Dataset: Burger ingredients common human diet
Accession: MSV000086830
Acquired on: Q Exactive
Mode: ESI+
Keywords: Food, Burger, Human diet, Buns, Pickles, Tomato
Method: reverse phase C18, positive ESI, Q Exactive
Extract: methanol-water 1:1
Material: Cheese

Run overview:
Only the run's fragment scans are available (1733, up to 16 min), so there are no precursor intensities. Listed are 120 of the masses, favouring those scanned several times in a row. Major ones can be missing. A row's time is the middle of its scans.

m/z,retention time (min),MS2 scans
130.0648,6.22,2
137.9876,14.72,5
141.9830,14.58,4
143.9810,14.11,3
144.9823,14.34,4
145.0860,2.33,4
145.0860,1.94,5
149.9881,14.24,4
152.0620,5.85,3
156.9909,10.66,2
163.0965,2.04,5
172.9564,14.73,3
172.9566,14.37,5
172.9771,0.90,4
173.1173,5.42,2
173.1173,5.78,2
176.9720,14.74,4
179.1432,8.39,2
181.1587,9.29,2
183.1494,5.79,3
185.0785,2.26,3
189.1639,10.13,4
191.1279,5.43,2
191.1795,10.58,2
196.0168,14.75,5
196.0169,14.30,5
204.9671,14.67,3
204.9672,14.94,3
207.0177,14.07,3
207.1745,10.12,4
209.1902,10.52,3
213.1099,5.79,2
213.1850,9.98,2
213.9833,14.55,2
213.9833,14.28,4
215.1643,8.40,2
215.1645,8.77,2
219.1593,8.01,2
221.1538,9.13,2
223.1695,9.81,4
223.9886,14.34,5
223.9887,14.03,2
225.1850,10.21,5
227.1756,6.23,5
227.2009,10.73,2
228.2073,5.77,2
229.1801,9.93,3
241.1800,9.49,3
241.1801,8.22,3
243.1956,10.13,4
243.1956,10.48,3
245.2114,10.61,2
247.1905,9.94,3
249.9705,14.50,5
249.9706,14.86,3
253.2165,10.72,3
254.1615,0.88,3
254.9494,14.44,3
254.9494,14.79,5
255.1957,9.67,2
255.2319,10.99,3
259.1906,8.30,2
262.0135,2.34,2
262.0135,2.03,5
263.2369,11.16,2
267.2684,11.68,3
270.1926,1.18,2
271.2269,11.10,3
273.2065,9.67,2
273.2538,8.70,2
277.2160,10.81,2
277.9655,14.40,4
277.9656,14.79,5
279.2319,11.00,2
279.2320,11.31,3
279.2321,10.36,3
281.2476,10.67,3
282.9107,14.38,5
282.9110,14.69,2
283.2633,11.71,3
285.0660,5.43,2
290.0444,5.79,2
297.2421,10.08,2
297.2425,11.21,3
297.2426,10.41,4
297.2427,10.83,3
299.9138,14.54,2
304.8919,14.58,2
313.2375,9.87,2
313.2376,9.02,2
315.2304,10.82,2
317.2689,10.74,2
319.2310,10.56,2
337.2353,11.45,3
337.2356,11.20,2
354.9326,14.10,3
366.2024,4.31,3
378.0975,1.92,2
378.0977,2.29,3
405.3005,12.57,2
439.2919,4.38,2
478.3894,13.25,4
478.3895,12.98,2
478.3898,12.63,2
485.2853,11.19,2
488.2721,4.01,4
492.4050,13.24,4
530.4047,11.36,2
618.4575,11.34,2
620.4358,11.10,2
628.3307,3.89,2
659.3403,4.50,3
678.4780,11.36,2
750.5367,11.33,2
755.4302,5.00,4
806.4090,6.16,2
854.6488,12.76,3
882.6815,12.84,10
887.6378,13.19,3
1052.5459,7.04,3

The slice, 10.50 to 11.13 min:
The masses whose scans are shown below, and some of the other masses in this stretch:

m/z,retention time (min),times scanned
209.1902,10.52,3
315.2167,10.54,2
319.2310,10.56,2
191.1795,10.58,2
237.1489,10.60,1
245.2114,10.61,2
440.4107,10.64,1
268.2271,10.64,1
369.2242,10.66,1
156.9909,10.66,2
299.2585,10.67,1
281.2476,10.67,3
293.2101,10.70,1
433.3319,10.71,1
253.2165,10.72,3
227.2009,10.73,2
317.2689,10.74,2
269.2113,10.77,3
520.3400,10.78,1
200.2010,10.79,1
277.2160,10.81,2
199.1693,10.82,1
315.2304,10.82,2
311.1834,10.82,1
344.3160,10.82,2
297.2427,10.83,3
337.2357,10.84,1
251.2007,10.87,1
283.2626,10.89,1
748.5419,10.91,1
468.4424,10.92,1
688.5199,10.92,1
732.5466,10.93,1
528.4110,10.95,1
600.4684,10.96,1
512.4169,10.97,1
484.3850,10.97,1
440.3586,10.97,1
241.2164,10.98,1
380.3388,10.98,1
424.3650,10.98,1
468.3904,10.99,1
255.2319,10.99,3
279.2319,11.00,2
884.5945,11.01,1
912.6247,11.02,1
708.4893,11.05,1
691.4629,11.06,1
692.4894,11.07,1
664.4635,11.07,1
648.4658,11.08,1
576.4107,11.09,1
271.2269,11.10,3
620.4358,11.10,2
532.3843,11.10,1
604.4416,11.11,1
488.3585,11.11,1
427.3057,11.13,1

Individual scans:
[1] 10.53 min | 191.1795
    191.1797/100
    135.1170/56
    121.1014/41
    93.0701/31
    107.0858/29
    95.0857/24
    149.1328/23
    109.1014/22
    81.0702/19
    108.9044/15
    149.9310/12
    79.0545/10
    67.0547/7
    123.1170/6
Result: Composition C14H23+; not identified further.
Annotated peaks: 67.0547 C5H7+ | 79.0545 C6H7+ | 81.0702 C6H9+ | 93.0701 C7H9+ (C7H14 lost) | 95.0857 C7H11+ (C7H12 lost) | 107.0858 C8H11+ (C6H12 lost) | 109.1014 C8H13+ (C6H10 lost) | 121.1014 C9H13+ (C5H10 lost) | 123.1170 C9H15+ (C5H8 lost) | 135.1170 C10H15+ (C4H8 lost) | 149.1328 C11H17+ (C3H6 lost) | 191.1797 precursor

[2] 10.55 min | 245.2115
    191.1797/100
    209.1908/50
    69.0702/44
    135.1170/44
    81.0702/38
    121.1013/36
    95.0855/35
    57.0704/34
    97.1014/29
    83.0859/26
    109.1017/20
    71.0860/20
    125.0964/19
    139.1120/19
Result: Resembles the [M+H]+ spectrum of 12-Hydroxy lauric acid (O=C(O)CCCCCCCCCCCO, m/z 217.1798); the precursor differs by +C2H4. Likely C14H28O3, observed as [M+H]+. Most simply C2H4 more (chain two carbons longer, or two methyls), position undetermined. Treat the relationship as a lead only.
Annotated peaks: 57.0704 C4H9+ | 69.0702 C5H9+ | 71.0860 C5H11+ | 81.0702 C6H9+ | 83.0859 C6H11+ | 95.0855 C7H11+ | 97.1014 C7H13+ | 109.1017 C8H13+ | 121.1013 C9H13+ | 125.0964 C8H13O+ | 191.1797 C14H23+ (3 H2O lost) | 209.1908 C14H25O+ (2 H2O lost)

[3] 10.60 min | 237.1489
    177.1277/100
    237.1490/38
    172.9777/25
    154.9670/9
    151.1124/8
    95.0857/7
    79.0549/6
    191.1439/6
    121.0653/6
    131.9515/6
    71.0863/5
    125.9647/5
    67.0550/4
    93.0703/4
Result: Composition C14H21O3+; not identified further.
Annotated peaks: 67.0550 C5H7+ | 71.0863 C5H11+ | 79.0549 C6H7+ | 93.0703 C7H9+ | 95.0857 C7H11+ | 121.0653 C8H9O+ | 151.1124 C10H15O+ (C4H6O2 lost) | 177.1277 C12H17O+ (C2H4O2 lost) | 191.1439 C13H19O+ (CH2O2 lost) | 237.1490 precursor

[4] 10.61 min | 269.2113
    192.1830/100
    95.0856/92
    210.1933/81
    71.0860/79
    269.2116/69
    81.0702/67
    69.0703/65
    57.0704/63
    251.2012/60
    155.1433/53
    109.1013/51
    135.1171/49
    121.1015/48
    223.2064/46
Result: Composition C16H29O3+; not identified further.
Annotated peaks: 57.0704 C4H9+ | 69.0703 C5H9+ | 71.0860 C5H11+ | 81.0702 C6H9+ | 95.0856 C7H11+ | 109.1013 C8H13+ | 121.1015 C9H13+ | 135.1171 C10H15+ | 155.1433 C10H19O+ | 223.2064 C15H27O+ (CH2O2 lost) | 251.2012 C16H27O2+ (H2O lost) | 269.2116 precursor
Possible structures for C16H30O4 [M+H-H2O]+ (probability): 13% CCCCCCCCCC(=O)CCCC(O)CC(=O)O (in silico) | 87% other

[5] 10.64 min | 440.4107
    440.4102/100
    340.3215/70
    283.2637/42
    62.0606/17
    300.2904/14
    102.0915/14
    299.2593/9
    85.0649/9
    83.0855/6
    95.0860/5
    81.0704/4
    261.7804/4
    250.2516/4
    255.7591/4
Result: Likely formula C27H53NO3 ([M+H]+, ion C27H54NO3+).
Annotated peaks: 62.0606 C2H8NO+ | 81.0704 C6H9+ | 83.0855 C6H11+ | 85.0649 C5H9O+ | 95.0860 C7H11+ | 102.0915 C5H12NO+ | 283.2637 C18H35O2+ | 299.2593 C18H35O3+ | 300.2904 C18H38NO2+ | 340.3215 C21H42NO2+ | 440.4102 precursor
Possible structures for C27H53NO3 [M+H]+ (probability): 20% CCCCCCCCCCCCCCCC(=O)OCCN1C(C)(C)CC(O)CC1(C)C (in silico) | 80% other

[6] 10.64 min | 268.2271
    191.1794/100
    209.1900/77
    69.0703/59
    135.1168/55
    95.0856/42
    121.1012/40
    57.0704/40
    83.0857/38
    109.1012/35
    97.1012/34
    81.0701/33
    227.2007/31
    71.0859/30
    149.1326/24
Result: Composition C16H30NO2+; not identified further. This ion alone may not settle the call.
Annotated peaks: 57.0704 C4H9+ | 69.0703 C5H9+ | 71.0859 C5H11+ | 81.0701 C6H9+ | 83.0857 C6H11+ | 95.0856 C7H11+ | 97.1012 C7H13+ | 109.1012 C8H13+ | 121.1012 C9H13+ | 135.1168 C10H15+ | 149.1326 C11H17+ | 191.1794 C14H23+ (C2H7NO2 lost) | 209.1900 C14H25O+ (C2H5NO lost) | 227.2007 C14H27O2+ (C2H3N lost)

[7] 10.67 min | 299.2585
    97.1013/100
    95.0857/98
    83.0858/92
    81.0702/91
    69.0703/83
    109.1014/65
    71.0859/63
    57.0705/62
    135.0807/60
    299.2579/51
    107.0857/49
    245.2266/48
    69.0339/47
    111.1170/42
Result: Composition C18H35O3+; not identified further.
Annotated peaks: 57.0705 C4H9+ | 69.0339 C4H5O+ | 69.0703 C5H9+ | 71.0859 C5H11+ | 81.0702 C6H9+ | 83.0858 C6H11+ | 95.0857 C7H11+ | 97.1013 C7H13+ | 107.0857 C8H11+ | 109.1014 C8H13+ | 111.1170 C8H15+ | 135.0807 C9H11O+ | 245.2266 C18H29+ (3 H2O lost) | 299.2579 precursor

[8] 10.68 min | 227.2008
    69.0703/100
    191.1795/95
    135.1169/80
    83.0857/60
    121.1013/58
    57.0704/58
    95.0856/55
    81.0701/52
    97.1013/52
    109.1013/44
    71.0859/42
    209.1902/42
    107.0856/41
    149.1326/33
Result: Composition C14H27O2+; not identified further.
Annotated peaks: 57.0704 C4H9+ | 69.0703 C5H9+ | 71.0859 C5H11+ | 81.0701 C6H9+ | 83.0857 C6H11+ | 95.0856 C7H11+ | 97.1013 C7H13+ | 107.0856 C8H11+ | 109.1013 C8H13+ | 121.1013 C9H13+ | 149.1326 C11H17+ | 191.1795 C14H23+ (2 H2O lost) | 209.1902 C14H25O+ (H2O lost)

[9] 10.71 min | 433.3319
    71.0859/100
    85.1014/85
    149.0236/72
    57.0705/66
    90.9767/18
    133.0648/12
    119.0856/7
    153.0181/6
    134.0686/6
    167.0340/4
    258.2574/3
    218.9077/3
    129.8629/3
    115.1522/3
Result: Composition C27H45O4+; not identified further.
Annotated peaks: 57.0705 C4H9+ | 71.0859 C5H11+ | 85.1014 C6H13+ | 119.0856 C9H11+ | 133.0648 C9H9O+ | 149.0236 C8H5O3+ | 153.0181 C7H5O4+

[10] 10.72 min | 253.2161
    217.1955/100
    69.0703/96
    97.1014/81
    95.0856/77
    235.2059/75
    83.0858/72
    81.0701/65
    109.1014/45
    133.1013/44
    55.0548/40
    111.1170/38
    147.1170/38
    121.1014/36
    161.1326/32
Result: Composition C16H29O2+; not identified further.
Annotated peaks: 55.0548 C4H7+ | 69.0703 C5H9+ | 81.0701 C6H9+ | 83.0858 C6H11+ | 95.0856 C7H11+ | 97.1014 C7H13+ | 109.1014 C8H13+ | 111.1170 C8H15+ | 121.1014 C9H13+ | 133.1013 C10H13+ | 217.1955 C16H25+ (2 H2O lost) | 235.2059 C16H27O+ (H2O lost)

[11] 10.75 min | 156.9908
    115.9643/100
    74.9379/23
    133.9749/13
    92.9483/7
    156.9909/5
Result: Reads as inorganic or metal-containing ion.

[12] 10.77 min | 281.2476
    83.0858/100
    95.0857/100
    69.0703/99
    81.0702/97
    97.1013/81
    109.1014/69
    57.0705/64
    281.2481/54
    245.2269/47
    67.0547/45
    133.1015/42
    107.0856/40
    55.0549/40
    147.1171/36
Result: Composition C18H33O2+; not identified further. Likely class: Fatty Acyls.
Annotated peaks: 55.0549 C4H7+ | 57.0705 C4H9+ | 67.0547 C5H7+ | 69.0703 C5H9+ | 81.0702 C6H9+ | 83.0858 C6H11+ | 95.0857 C7H11+ | 97.1013 C7H13+ | 107.0856 C8H11+ | 109.1014 C8H13+ | 133.1015 C10H13+ | 147.1171 C11H15+ | 245.2269 C18H29+ (2 H2O lost) | 281.2481 precursor

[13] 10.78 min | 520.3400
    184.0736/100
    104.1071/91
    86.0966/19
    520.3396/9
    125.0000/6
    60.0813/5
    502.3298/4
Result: [M+H]+ of LPC 18:2, C26H50NO7P (rule-based lipid annotation).
Annotated peaks: 60.0813 C3H10N+ | 86.0966 C5H12N+ | 104.1071 C5H14NO+ | 125.0000 C2H6O4P+ | 184.0736 C5H15NO4P+ | 520.3396 precursor

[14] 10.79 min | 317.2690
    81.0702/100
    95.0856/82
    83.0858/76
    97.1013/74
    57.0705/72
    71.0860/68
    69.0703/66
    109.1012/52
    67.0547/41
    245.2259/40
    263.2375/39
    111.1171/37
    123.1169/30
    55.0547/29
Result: Level 3: C18H36O4 | [M+H]+ | 9,10-Dihydroxystearic acid or isomer | CCCCCCCCC(O)C(O)CCCCCCCC(=O)O The spectrum does not place double bonds or branches.
Annotated peaks: 55.0547 C4H7+ | 57.0705 C4H9+ | 67.0547 C5H7+ | 69.0703 C5H9+ | 71.0860 C5H11+ | 81.0702 C6H9+ | 83.0858 C6H11+ | 95.0856 C7H11+ | 97.1013 C7H13+ | 109.1012 C8H13+ | 263.2375 C18H31O+ (3 H2O lost)

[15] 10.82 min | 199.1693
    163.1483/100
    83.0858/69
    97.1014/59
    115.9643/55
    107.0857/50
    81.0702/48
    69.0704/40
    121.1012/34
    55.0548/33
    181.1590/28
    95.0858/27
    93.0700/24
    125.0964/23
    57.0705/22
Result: Composition C12H23O2+; not identified further.
Annotated peaks: 55.0548 C4H7+ | 57.0705 C4H9+ | 69.0704 C5H9+ | 81.0702 C6H9+ | 83.0858 C6H11+ | 93.0700 C7H9+ | 95.0858 C7H11+ | 97.1014 C7H13+ | 107.0857 C8H11+ | 121.1012 C9H13+ | 125.0964 C8H13O+ (C4H10O lost) | 163.1483 C12H19+ (2 H2O lost) | 181.1590 C12H21O+ (H2O lost)
Possible structures (probability): 9% 5-Dodecanolide, CCCCCCCC1CCCC(=O)O1 as [M+H]+ | 6% 3-hydroxylauric acid, CCCCCCCCCC(O)CC(=O)O as [M+H-H2O]+ | 4% 12-Hydroxy lauric acid, O=C(O)CCCCCCCCCCCO as [M+H-H2O]+ | 81% other

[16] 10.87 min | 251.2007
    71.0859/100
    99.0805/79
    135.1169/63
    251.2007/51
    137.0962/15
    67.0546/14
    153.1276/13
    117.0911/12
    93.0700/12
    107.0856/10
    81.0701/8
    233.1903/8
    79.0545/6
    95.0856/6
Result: Composition C16H27O2+; not identified further.
Annotated peaks: 67.0546 C5H7+ | 71.0859 C5H11+ | 79.0545 C6H7+ | 81.0701 C6H9+ | 93.0700 C7H9+ | 95.0856 C7H11+ | 99.0805 C6H11O+ | 107.0856 C8H11+ | 117.0911 C6H13O2+ | 135.1169 C10H15+ | 137.0962 C9H13O+ | 153.1276 C10H17O+ (C6H10O lost) | 233.1903 C16H25O+ (H2O lost) | 251.2007 precursor

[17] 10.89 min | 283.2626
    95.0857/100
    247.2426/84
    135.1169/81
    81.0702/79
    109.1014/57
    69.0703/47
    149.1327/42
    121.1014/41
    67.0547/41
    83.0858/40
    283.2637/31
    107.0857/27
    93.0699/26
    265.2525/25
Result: Composition C18H35O2+; not identified further. Possibly formed in the source.
Annotated peaks: 67.0547 C5H7+ | 69.0703 C5H9+ | 81.0702 C6H9+ | 83.0858 C6H11+ | 93.0699 C7H9+ | 95.0857 C7H11+ | 107.0857 C8H11+ | 109.1014 C8H13+ | 121.1014 C9H13+ | 135.1169 C10H15+ | 149.1327 C11H17+ | 247.2426 C18H31+ (2 H2O lost) | 265.2525 C18H33O+ (H2O lost) | 283.2637 precursor

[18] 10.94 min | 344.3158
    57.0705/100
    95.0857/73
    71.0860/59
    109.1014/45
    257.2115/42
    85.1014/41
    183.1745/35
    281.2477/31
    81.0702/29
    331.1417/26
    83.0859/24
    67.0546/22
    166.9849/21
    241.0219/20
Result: Composition C20H42NO3+; not identified further.
Annotated peaks: 57.0705 C4H9+ | 67.0546 C5H7+ | 71.0860 C5H11+ | 81.0702 C6H9+ | 83.0859 C6H11+ | 85.1014 C6H13+ | 95.0857 C7H11+ | 109.1014 C8H13+ | 183.1745 C12H23O+ | 257.2115 C15H29O3+ (C5H13N lost) | 281.2477 C18H33O2+

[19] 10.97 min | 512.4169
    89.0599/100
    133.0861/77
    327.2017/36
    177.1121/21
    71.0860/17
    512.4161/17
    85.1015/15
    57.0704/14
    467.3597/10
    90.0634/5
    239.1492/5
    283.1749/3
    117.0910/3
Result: Likely formula C26H54O8 ([M+NH4]+, ion C26H58NO8+). Likely class: Organooxygen compounds.
Annotated peaks: 57.0704 C4H9+ | 71.0860 C5H11+ | 85.1015 C6H13+ | 89.0599 C4H9O2+ | 133.0861 C6H13O3+ | 177.1121 C8H17O4+ | 239.1492 C10H23O6+ | 327.2017 C14H31O8+ | 467.3597 C24H51O8+ (C2H7N lost) | 512.4161 precursor

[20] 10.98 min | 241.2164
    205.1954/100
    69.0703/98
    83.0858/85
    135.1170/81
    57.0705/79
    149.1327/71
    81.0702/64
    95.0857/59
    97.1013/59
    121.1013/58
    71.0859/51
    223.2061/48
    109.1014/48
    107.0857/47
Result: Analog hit: 16-hydroxypalmitic acid | O=C(O)CCCCCCCCCCCCCCCO | [M+H-H2O]+ | delta -14.0157 | -CH2. Ion formula C15H29O2+.
Annotated peaks: 57.0705 C4H9+ | 69.0703 C5H9+ | 71.0859 C5H11+ | 81.0702 C6H9+ | 83.0858 C6H11+ | 95.0857 C7H11+ | 97.1013 C7H13+ | 107.0857 C8H11+ | 109.1014 C8H13+ | 121.1013 C9H13+ | 205.1954 C15H25+ (2 H2O lost) | 223.2061 C15H27O+ (H2O lost)

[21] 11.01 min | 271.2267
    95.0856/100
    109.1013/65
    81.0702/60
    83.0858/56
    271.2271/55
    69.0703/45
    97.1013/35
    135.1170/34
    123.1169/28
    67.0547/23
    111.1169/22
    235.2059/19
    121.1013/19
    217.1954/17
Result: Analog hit: FA 16:1 | [M+H]+ | delta +15.9949 | +O. So [M+H]+ of C16H30O3. Probably an extra oxygen (hydroxylated or oxidized form); the site is not known. The scaffold is a hypothesis.
Annotated peaks: 67.0547 C5H7+ | 69.0703 C5H9+ | 81.0702 C6H9+ | 83.0858 C6H11+ | 95.0856 C7H11+ | 97.1013 C7H13+ | 109.1013 C8H13+ | 111.1169 C8H15+ | 121.1013 C9H13+ | 123.1169 C9H15+ | 135.1170 C10H15+ | 235.2059 C16H27O+ (2 H2O lost) | 271.2271 precursor

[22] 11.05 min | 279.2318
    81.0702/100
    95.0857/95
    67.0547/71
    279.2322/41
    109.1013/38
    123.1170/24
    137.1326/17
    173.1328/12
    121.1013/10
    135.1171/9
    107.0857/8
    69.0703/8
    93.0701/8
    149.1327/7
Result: Composition C18H31O2+; not identified further. Likely class: Fatty Acyls.
Annotated peaks: 67.0547 C5H7+ | 69.0703 C5H9+ | 81.0702 C6H9+ | 93.0701 C7H9+ | 95.0857 C7H11+ | 107.0857 C8H11+ | 109.1013 C8H13+ | 121.1013 C9H13+ | 123.1170 C9H15+ | 135.1171 C10H15+ | 137.1326 C10H17+ | 149.1327 C11H17+ | 279.2322 precursor

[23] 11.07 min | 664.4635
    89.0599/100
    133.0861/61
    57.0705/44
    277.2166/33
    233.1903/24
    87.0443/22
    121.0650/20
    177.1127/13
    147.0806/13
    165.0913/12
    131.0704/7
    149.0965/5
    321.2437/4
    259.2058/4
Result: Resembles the [M+NH4]+ spectrum of Nonoxynol-9 (CCCCCCCCCc1ccc(OCCOCCOCCOCCOCCOCCOCCOCCOCCO)cc1, m/z 634.4525); the precursor differs by +CH2O. Formula C34H62O11, [M+NH4]+. The scaffold is a hypothesis.
Annotated peaks: 57.0705 C4H9+ | 87.0443 C4H7O2+ | 89.0599 C4H9O2+ | 121.0650 C8H9O+ | 131.0704 C6H11O3+ | 133.0861 C6H13O3+ | 147.0806 C10H11O+ | 149.0965 C10H13O+ | 165.0913 C10H13O2+ | 177.1127 C8H17O4+ | 277.2166 C18H29O2+ | 321.2437 C20H33O3+

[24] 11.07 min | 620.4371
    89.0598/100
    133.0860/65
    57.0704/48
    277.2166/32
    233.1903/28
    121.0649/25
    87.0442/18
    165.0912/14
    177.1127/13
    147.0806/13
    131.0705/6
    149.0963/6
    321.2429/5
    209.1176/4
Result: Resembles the [M+NH4]+ spectrum of Nonoxynol-9 (CCCCCCCCCc1ccc(OCCOCCOCCOCCOCCOCCOCCOCCOCCO)cc1, m/z 634.4525); the precursor differs by -CH2. So [M+NH4]+ of C32H58O10. Most simply one CH2 fewer (demethylated form or lower homolog), position undetermined.
Annotated peaks: 57.0704 C4H9+ | 87.0442 C4H7O2+ | 89.0598 C4H9O2+ | 121.0649 C8H9O+ | 131.0705 C6H11O3+ | 133.0860 C6H13O3+ | 147.0806 C10H11O+ | 149.0963 C10H13O+ | 165.0912 C10H13O2+ | 177.1127 C8H17O4+ | 209.1176 C12H17O3+ | 233.1903 C16H25O+ | 277.2166 C18H29O2+ | 321.2429 C20H33O3+

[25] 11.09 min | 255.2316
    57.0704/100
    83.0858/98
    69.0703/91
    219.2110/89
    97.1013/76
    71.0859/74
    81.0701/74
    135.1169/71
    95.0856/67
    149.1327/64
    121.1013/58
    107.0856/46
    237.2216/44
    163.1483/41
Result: Composition C16H31O2+; not identified further.
Annotated peaks: 57.0704 C4H9+ | 69.0703 C5H9+ | 71.0859 C5H11+ | 81.0701 C6H9+ | 83.0858 C6H11+ | 95.0856 C7H11+ | 97.1013 C7H13+ | 107.0856 C8H11+ | 121.1013 C9H13+ | 135.1169 C10H15+ | 219.2110 C16H27+ (2 H2O lost) | 237.2216 C16H29O+ (H2O lost)

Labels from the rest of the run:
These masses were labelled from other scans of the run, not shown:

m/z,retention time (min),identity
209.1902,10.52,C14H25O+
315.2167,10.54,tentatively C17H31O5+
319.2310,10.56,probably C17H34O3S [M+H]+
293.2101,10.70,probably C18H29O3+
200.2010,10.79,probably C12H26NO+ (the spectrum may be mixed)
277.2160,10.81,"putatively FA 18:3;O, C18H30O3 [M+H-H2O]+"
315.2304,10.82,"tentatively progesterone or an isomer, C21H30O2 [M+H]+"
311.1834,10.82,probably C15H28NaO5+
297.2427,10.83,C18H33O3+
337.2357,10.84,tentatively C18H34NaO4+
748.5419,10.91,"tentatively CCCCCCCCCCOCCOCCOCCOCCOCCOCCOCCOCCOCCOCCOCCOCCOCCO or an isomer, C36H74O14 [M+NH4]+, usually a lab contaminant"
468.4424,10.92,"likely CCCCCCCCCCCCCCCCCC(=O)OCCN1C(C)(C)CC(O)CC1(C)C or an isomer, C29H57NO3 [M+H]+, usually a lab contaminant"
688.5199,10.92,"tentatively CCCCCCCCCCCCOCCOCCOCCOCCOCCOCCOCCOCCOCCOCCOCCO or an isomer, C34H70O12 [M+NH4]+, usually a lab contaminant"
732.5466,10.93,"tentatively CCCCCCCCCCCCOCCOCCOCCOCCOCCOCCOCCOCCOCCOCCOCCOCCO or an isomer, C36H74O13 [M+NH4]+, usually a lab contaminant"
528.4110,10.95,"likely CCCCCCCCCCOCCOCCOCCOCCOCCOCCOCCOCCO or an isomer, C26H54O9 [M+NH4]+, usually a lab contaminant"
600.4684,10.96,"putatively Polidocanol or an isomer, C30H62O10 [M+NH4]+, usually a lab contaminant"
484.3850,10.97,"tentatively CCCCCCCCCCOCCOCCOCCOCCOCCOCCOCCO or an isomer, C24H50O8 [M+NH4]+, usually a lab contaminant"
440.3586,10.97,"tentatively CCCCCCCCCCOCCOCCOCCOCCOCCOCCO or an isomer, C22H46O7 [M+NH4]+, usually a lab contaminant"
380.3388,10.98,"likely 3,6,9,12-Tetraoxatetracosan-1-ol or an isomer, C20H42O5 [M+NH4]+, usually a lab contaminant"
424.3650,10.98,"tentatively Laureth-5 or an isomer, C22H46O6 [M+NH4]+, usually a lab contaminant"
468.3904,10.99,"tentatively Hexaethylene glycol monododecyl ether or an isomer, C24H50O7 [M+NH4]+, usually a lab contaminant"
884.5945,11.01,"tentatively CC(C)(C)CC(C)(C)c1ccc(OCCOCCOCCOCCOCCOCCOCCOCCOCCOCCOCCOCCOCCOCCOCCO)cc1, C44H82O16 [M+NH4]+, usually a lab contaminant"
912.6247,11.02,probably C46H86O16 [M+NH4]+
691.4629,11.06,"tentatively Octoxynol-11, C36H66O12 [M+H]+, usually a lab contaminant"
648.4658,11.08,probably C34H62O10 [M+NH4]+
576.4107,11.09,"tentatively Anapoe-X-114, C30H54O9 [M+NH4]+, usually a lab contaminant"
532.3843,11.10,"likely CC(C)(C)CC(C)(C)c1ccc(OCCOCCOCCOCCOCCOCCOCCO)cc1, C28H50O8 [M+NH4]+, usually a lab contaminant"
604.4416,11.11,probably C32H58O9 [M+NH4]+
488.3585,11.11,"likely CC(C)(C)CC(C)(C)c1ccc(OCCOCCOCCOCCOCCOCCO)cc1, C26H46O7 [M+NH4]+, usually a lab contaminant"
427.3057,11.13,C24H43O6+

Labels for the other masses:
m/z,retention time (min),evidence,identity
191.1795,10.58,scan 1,C14H23+
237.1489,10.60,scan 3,C14H21O3+
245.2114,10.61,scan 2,probably C14H28O3 [M+H]+
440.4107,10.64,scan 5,probably C27H53NO3 [M+H]+
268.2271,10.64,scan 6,probably C16H30NO2+
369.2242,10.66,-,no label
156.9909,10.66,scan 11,probably an inorganic or metal-containing ion
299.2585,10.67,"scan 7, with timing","probably [M+H-H2O]+ of the molecule that gives 317.2689 (tentatively 9,10-Dihydroxystearic acid or an isomer)"
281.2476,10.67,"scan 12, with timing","probably [M+H-2H2O]+ of the molecule that gives 317.2689 (tentatively 9,10-Dihydroxystearic acid or an isomer)"
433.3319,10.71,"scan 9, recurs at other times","C27H45O4+ (perhaps background, or a peak's tail)"
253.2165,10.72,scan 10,C16H29O2+
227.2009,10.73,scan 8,C14H27O2+
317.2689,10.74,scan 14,"tentatively 9,10-Dihydroxystearic acid or an isomer, C18H36O4 [M+H]+"
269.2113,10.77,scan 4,C16H29O3+
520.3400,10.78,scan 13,"LPC 18:2, C26H50NO7P [M+H]+"
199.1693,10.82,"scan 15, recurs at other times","C12H23O2+ (perhaps background, or a peak's tail)"
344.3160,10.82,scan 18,C20H42NO3+
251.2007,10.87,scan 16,C16H27O2+
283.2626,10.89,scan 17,C18H35O2+
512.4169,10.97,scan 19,"probably C26H54O8 [M+NH4]+, in a PEG-type series, so probably a contaminant"
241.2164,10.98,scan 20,C15H29O2+
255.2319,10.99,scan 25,C16H31O2+
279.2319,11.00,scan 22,C18H31O2+
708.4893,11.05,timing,"probably [M+NH4]+ of the molecule that gives 691.4629 (tentatively Octoxynol-11), usually a lab contaminant"
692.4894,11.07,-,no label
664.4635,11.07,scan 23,"probably C34H62O11 [M+NH4]+, in a PEG-type series, so probably a contaminant"
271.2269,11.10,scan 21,probably C16H30O3 [M+H]+
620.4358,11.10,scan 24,"probably C32H58O10 [M+NH4]+, in a PEG-type series, so probably a contaminant"

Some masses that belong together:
- At 10.74 min, 3 masses probably come from one molecule, tentatively 9,10-Dihydroxystearic acid or an isomer (C18H36O4): 317.2689 [M+H]+, 299.2585 [M+H-H2O]+ and 281.2476 [M+H-2H2O]+.
- At 11.06 min, 2 masses probably come from one molecule, tentatively Octoxynol-11 (C36H66O12), usually a lab contaminant: 691.4629 [M+H]+ and 708.4893 [M+NH4]+.